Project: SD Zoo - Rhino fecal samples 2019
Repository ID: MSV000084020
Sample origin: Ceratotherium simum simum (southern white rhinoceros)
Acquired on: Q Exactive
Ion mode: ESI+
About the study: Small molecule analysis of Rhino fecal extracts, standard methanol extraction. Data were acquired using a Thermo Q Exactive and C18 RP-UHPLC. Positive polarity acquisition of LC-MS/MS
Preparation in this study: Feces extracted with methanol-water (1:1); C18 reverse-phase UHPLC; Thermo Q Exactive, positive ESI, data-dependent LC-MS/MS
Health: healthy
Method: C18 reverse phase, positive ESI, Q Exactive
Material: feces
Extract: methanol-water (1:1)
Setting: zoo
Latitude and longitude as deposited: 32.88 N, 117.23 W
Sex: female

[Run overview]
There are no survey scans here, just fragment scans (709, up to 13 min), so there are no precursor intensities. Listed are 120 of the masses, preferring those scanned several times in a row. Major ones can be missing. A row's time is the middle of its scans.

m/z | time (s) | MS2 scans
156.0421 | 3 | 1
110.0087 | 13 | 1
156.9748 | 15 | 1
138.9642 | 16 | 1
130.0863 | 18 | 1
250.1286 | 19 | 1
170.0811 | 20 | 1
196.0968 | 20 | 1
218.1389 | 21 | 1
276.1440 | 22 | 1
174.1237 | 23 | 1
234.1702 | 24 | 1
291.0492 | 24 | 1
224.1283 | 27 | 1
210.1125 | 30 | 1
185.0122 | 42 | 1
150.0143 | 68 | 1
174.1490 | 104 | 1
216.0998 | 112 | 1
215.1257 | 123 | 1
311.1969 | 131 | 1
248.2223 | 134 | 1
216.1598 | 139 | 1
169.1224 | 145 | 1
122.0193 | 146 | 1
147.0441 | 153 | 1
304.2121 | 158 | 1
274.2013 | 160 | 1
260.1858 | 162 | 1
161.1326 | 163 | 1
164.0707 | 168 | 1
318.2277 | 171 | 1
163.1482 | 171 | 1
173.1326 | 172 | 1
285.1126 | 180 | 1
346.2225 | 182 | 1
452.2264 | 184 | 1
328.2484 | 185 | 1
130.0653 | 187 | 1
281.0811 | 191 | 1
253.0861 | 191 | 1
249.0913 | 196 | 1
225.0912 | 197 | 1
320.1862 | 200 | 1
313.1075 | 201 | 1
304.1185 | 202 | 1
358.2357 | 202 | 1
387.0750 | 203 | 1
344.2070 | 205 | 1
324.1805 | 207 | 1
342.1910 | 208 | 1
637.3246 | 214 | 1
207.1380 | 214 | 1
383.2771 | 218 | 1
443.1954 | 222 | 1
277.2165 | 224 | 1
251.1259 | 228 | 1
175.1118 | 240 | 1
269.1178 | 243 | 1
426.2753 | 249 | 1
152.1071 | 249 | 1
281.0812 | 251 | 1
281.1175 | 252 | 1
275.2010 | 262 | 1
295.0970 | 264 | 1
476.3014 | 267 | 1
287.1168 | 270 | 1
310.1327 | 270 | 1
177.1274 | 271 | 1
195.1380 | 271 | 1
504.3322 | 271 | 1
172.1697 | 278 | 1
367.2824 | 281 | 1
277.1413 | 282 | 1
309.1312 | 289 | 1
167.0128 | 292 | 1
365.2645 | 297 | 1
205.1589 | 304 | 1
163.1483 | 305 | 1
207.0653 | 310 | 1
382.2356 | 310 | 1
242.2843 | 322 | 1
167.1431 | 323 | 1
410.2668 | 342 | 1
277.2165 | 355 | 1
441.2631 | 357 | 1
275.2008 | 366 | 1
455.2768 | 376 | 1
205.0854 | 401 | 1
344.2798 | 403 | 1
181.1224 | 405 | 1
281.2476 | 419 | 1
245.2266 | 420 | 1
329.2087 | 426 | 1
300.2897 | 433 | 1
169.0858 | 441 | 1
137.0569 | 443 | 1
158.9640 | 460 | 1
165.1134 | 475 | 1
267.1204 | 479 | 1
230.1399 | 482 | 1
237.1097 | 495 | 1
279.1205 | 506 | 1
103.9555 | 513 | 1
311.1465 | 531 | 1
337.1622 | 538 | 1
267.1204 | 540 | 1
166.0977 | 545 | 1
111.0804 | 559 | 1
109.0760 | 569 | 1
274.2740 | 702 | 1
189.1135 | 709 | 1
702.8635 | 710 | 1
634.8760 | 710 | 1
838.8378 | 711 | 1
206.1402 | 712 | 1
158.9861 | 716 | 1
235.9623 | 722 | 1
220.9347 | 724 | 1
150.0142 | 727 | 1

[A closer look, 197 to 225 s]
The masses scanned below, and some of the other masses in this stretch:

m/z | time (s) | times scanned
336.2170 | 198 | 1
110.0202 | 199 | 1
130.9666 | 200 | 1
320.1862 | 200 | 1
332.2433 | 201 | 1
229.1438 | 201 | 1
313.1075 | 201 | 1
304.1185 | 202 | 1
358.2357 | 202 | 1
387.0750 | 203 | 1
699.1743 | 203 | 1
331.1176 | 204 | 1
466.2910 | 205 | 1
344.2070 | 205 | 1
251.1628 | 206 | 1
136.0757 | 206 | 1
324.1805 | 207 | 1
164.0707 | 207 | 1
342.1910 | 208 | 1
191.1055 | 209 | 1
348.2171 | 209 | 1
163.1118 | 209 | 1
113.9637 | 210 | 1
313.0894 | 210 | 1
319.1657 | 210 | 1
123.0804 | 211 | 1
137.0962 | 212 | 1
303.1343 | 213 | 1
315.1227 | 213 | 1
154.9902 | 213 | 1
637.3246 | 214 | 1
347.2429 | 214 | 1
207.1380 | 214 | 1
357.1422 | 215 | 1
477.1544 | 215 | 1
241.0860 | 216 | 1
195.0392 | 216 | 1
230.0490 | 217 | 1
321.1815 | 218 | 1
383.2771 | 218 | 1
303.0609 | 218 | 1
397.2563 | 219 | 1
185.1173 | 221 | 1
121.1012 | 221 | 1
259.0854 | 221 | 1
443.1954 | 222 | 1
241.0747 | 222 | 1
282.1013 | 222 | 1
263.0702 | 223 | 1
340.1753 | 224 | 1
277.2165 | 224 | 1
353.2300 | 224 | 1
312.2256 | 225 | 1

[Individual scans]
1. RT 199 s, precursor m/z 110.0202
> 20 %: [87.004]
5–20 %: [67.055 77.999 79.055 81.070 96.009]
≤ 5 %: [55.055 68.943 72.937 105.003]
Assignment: Reads as inorganic or metal-containing ion. This scan alone may not settle the call.

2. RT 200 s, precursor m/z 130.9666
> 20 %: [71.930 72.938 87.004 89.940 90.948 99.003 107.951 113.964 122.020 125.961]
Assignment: Probably not a sample metabolite as such: iron adduct ion, FeC2H5NO2+.

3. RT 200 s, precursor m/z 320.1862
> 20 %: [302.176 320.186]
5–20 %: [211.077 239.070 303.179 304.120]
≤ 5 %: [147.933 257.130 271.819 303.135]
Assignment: C18H26NO4+; most likely C18H25NO4 as [M+H]+. No structure assigned.
Peak formulas, by exact mass:
  302.176 C18H24NO3+
  320.186 C18H26NO4+ precursor

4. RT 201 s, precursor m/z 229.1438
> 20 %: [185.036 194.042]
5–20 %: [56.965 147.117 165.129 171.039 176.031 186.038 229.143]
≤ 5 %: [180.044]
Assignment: Ion formula probably C12H21O4+. Another ion of the same compound would help confirm this. Much of the strong signal is not assigned to this ion.

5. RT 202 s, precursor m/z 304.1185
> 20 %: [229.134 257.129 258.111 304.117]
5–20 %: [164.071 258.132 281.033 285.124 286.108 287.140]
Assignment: Neutral losses: H2O to 286.108. No confident formula. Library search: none.

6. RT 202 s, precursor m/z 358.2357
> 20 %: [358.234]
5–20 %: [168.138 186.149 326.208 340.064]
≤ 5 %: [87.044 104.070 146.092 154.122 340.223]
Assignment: Small ions: 168.138 C10H18NO+, 154.122 C9H16NO+, 146.092 C5H12N3O2+, 104.070 C4H10NO2+, 87.044 C4H7O2+. No confident formula. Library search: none.

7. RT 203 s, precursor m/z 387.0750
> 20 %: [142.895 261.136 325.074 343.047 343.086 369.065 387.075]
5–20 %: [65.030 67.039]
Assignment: Neutral losses: H2O to 369.065, CO2 to 343.086. No confident formula. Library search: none.

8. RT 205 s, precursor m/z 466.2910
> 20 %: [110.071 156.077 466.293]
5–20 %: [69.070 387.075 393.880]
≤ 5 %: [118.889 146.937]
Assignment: C24H40N3O6+; most likely C24H39N3O6 as [M+H]+. No structure assigned. Likely class: Carboxylic acids and derivatives. This scan alone may not settle the call.
Peak formulas, by exact mass:
  69.070 C5H9+
  110.071 C5H8N3+
  156.077 C6H10N3O2+
  466.293 C24H40N3O6+ precursor

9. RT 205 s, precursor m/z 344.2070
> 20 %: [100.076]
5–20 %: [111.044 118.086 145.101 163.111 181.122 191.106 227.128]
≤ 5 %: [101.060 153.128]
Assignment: C17H30NO6+; most likely C17H29NO6 as [M+H]+. No structure assigned.
Peak formulas, by exact mass:
  100.076 C5H10NO+
  101.060 C5H9O2+
  111.044 C6H7O2+
  118.086 C5H12NO2+
  145.101 C11H13+
  153.128 C10H17O+
  163.111 C11H15O+
  181.122 C11H17O2+
  227.128 C12H19O4+

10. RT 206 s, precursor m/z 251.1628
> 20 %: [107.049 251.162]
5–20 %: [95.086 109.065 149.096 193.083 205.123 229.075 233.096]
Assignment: C13H24NaO3+; most likely C13H24O3 as [M+Na]+. No structure assigned. This scan alone may not settle the call.
Peak formulas, by exact mass:
  95.086 C7H11+
  107.049 C7H7O+
  109.065 C7H9O+
  149.096 C10H13O+
  193.083 C9H14NaO3+
  251.162 C13H24NaO3+ precursor
Candidates for C13H24O3 [M+Na]+, with the chance of each:
  CC1CCC(C(C)C)C2(C1)OCC(CO)O2 40%
  methyl (2R,3S)-3-nonyloxirane-2-carboxylate, CCCCCCCCCC1OC1C(=O)OC 3%
  none of these 57%

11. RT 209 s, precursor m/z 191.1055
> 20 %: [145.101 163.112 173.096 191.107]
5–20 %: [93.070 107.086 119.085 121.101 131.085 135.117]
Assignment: Neutral losses: H2O to 173.096, CO to 163.112, CH2O2 to 145.101, C2H4O2 to 131.085. Small ions: 163.112 C11H15O+, 145.101 C11H13+, 135.117 C10H15+, 131.085 C10H11+, 121.101 C9H13+, 119.085 C9H11+, 107.086 C8H11+, 93.070 C7H9+. No confident formula. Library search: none.

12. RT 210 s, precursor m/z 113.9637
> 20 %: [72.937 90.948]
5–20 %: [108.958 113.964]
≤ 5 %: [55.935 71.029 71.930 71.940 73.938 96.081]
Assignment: Probably not a sample metabolite as such: iron adduct ion, FeC2H4NO+.

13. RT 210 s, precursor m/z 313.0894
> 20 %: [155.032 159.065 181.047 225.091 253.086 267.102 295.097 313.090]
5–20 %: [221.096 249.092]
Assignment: C12H18NaO8+; most likely C12H18O8 as [M+Na]+. No structure assigned. Much of the strong signal is not assigned to this ion.

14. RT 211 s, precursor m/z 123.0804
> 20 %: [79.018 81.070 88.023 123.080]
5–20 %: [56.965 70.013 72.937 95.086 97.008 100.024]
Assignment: C8H11O+; most likely C8H10O as [M+H]+. No structure assigned.

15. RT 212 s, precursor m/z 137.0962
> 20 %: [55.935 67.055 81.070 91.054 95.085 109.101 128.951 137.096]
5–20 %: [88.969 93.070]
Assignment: Ion formula C9H13O+; adduct and structure open.
Peak formulas, by exact mass:
  67.055 C5H7+
  81.070 C6H9+
  91.054 C7H7+
  93.070 C7H9+
  95.085 C7H11+
  109.101 C8H13+
  137.096 C9H13O+ precursor

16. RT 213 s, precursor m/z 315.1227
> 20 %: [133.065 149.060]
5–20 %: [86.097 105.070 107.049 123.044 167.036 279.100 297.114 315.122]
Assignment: Small ions: 123.044 C7H7O2+, 107.049 C7H7O+, 105.070 C8H9+, 86.097 C5H12N+. No confident formula. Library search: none.

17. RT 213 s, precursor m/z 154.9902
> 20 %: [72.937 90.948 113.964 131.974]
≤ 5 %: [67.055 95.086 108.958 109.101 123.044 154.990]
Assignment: Reads as inorganic or metal-containing ion.

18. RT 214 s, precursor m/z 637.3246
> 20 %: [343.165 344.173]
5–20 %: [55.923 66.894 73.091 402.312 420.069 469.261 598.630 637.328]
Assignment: Ion formula probably C34H45N4O8+. Another ion of the same compound would help confirm this.
Peak formulas, by exact mass:
  343.165 C19H23N2O4+
  344.173 C19H24N2O4+•
  402.312 C24H40N3O2+
  469.261 C29H33N4O2+
  637.328 C34H45N4O8+ precursor

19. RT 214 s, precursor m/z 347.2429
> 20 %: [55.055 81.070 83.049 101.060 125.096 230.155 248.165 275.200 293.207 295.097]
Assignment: Ion formula probably C18H35O6+. This scan alone may not settle the call.

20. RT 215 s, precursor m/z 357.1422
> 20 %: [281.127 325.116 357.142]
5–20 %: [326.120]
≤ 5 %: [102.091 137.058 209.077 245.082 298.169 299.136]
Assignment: C17H22N2NaO5+; most likely C17H22N2O5 as [M+Na]+. No structure assigned. Likely class: Carboxylic acids and derivatives.
Peak formulas, by exact mass:
  281.127 C15H18N2NaO2+
  325.116 C16H18N2NaO4+
  357.142 C17H22N2NaO5+ precursor

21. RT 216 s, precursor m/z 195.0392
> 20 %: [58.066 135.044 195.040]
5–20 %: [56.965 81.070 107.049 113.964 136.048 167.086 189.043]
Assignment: No confident formula. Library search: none.

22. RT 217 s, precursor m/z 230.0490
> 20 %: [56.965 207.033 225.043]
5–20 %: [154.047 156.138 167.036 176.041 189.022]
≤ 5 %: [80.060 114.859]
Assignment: Reads as siloxane background ion.

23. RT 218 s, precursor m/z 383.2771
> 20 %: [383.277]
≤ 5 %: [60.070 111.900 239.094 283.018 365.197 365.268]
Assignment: Ion formula probably C20H40NaO5+. This scan alone may not settle the call.

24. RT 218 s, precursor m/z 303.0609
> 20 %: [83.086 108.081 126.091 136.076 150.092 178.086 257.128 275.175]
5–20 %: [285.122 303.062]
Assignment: Small ions: 136.076 C8H10NO+, 83.086 C6H11+. No confident formula. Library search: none.

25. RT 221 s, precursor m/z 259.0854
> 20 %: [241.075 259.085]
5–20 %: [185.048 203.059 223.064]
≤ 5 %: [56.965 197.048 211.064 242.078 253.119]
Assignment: Reads as metal adduct ion.

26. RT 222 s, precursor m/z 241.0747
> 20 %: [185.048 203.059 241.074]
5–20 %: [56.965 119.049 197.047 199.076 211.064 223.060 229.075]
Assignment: Neutral losses: CH2O to 211.064. No confident formula. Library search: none.

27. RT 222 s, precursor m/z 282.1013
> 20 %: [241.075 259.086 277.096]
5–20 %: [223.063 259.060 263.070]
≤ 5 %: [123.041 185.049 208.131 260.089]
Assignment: Reads as metal adduct ion.

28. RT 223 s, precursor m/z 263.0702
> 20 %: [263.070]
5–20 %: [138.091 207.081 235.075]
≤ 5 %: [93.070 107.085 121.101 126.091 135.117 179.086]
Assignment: Ion formula probably C17H11O3+. This scan alone may not settle the call.

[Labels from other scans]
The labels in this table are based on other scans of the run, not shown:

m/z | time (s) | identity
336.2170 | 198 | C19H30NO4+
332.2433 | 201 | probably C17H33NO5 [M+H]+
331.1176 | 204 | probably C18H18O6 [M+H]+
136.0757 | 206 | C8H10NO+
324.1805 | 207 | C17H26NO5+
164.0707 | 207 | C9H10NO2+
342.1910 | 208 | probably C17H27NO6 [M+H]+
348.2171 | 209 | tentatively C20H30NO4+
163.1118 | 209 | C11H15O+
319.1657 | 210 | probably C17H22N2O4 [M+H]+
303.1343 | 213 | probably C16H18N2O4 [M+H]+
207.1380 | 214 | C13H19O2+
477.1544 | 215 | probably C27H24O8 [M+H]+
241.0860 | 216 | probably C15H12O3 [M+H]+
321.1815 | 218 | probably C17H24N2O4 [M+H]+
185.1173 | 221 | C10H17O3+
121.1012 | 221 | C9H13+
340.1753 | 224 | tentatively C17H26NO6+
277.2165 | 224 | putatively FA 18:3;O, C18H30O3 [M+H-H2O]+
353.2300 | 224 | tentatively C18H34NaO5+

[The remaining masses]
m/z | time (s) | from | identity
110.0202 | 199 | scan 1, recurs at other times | probably an inorganic or metal-containing ion (perhaps background, or a peak's tail)
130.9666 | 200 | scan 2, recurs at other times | probably an iron adduct ion (perhaps background, or a peak's tail)
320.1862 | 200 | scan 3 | probably C18H25NO4 [M+H]+
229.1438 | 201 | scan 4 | tentatively C12H21O4+ (the spectrum may be mixed)
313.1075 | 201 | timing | probably [M+H-H2O]+ of the molecule that gives 331.1176 (C18H18O6)
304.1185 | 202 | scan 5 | unknown
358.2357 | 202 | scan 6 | unknown
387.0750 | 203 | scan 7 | unknown
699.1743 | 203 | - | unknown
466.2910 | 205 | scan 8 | probably C24H39N3O6 [M+H]+
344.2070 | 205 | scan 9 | probably C17H29NO6 [M+H]+
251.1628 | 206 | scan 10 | probably C13H24O3 [M+Na]+
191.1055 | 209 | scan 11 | unknown
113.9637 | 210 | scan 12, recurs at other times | probably an iron adduct ion (perhaps background, or a peak's tail)
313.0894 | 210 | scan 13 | probably C12H18O8 [M+Na]+ (the spectrum may be mixed)
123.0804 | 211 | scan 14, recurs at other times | probably C8H10O [M+H]+ (perhaps background, or a peak's tail)
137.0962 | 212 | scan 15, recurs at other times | C9H13O+ (perhaps background, or a peak's tail)
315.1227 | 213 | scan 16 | unknown
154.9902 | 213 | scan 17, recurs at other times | probably an inorganic or metal-containing ion (perhaps background, or a peak's tail)
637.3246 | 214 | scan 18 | tentatively C34H45N4O8+
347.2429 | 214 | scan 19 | tentatively C18H35O6+
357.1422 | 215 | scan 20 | probably C17H22N2O5 [M+Na]+
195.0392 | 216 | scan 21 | unknown
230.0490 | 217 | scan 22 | probably a siloxane background ion
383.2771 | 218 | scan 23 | tentatively C20H40NaO5+
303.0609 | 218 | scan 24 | unknown
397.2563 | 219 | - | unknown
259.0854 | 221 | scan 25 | probably a metal adduct ion
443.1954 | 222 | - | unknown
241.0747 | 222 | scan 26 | unknown
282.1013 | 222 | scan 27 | probably a metal adduct ion
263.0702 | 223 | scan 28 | tentatively C17H11O3+
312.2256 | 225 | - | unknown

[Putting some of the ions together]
- At 204 s, 2 masses probably come from one molecule, C18H18O6: 331.1176 [M+H]+ and 313.1075 [M+H-H2O]+.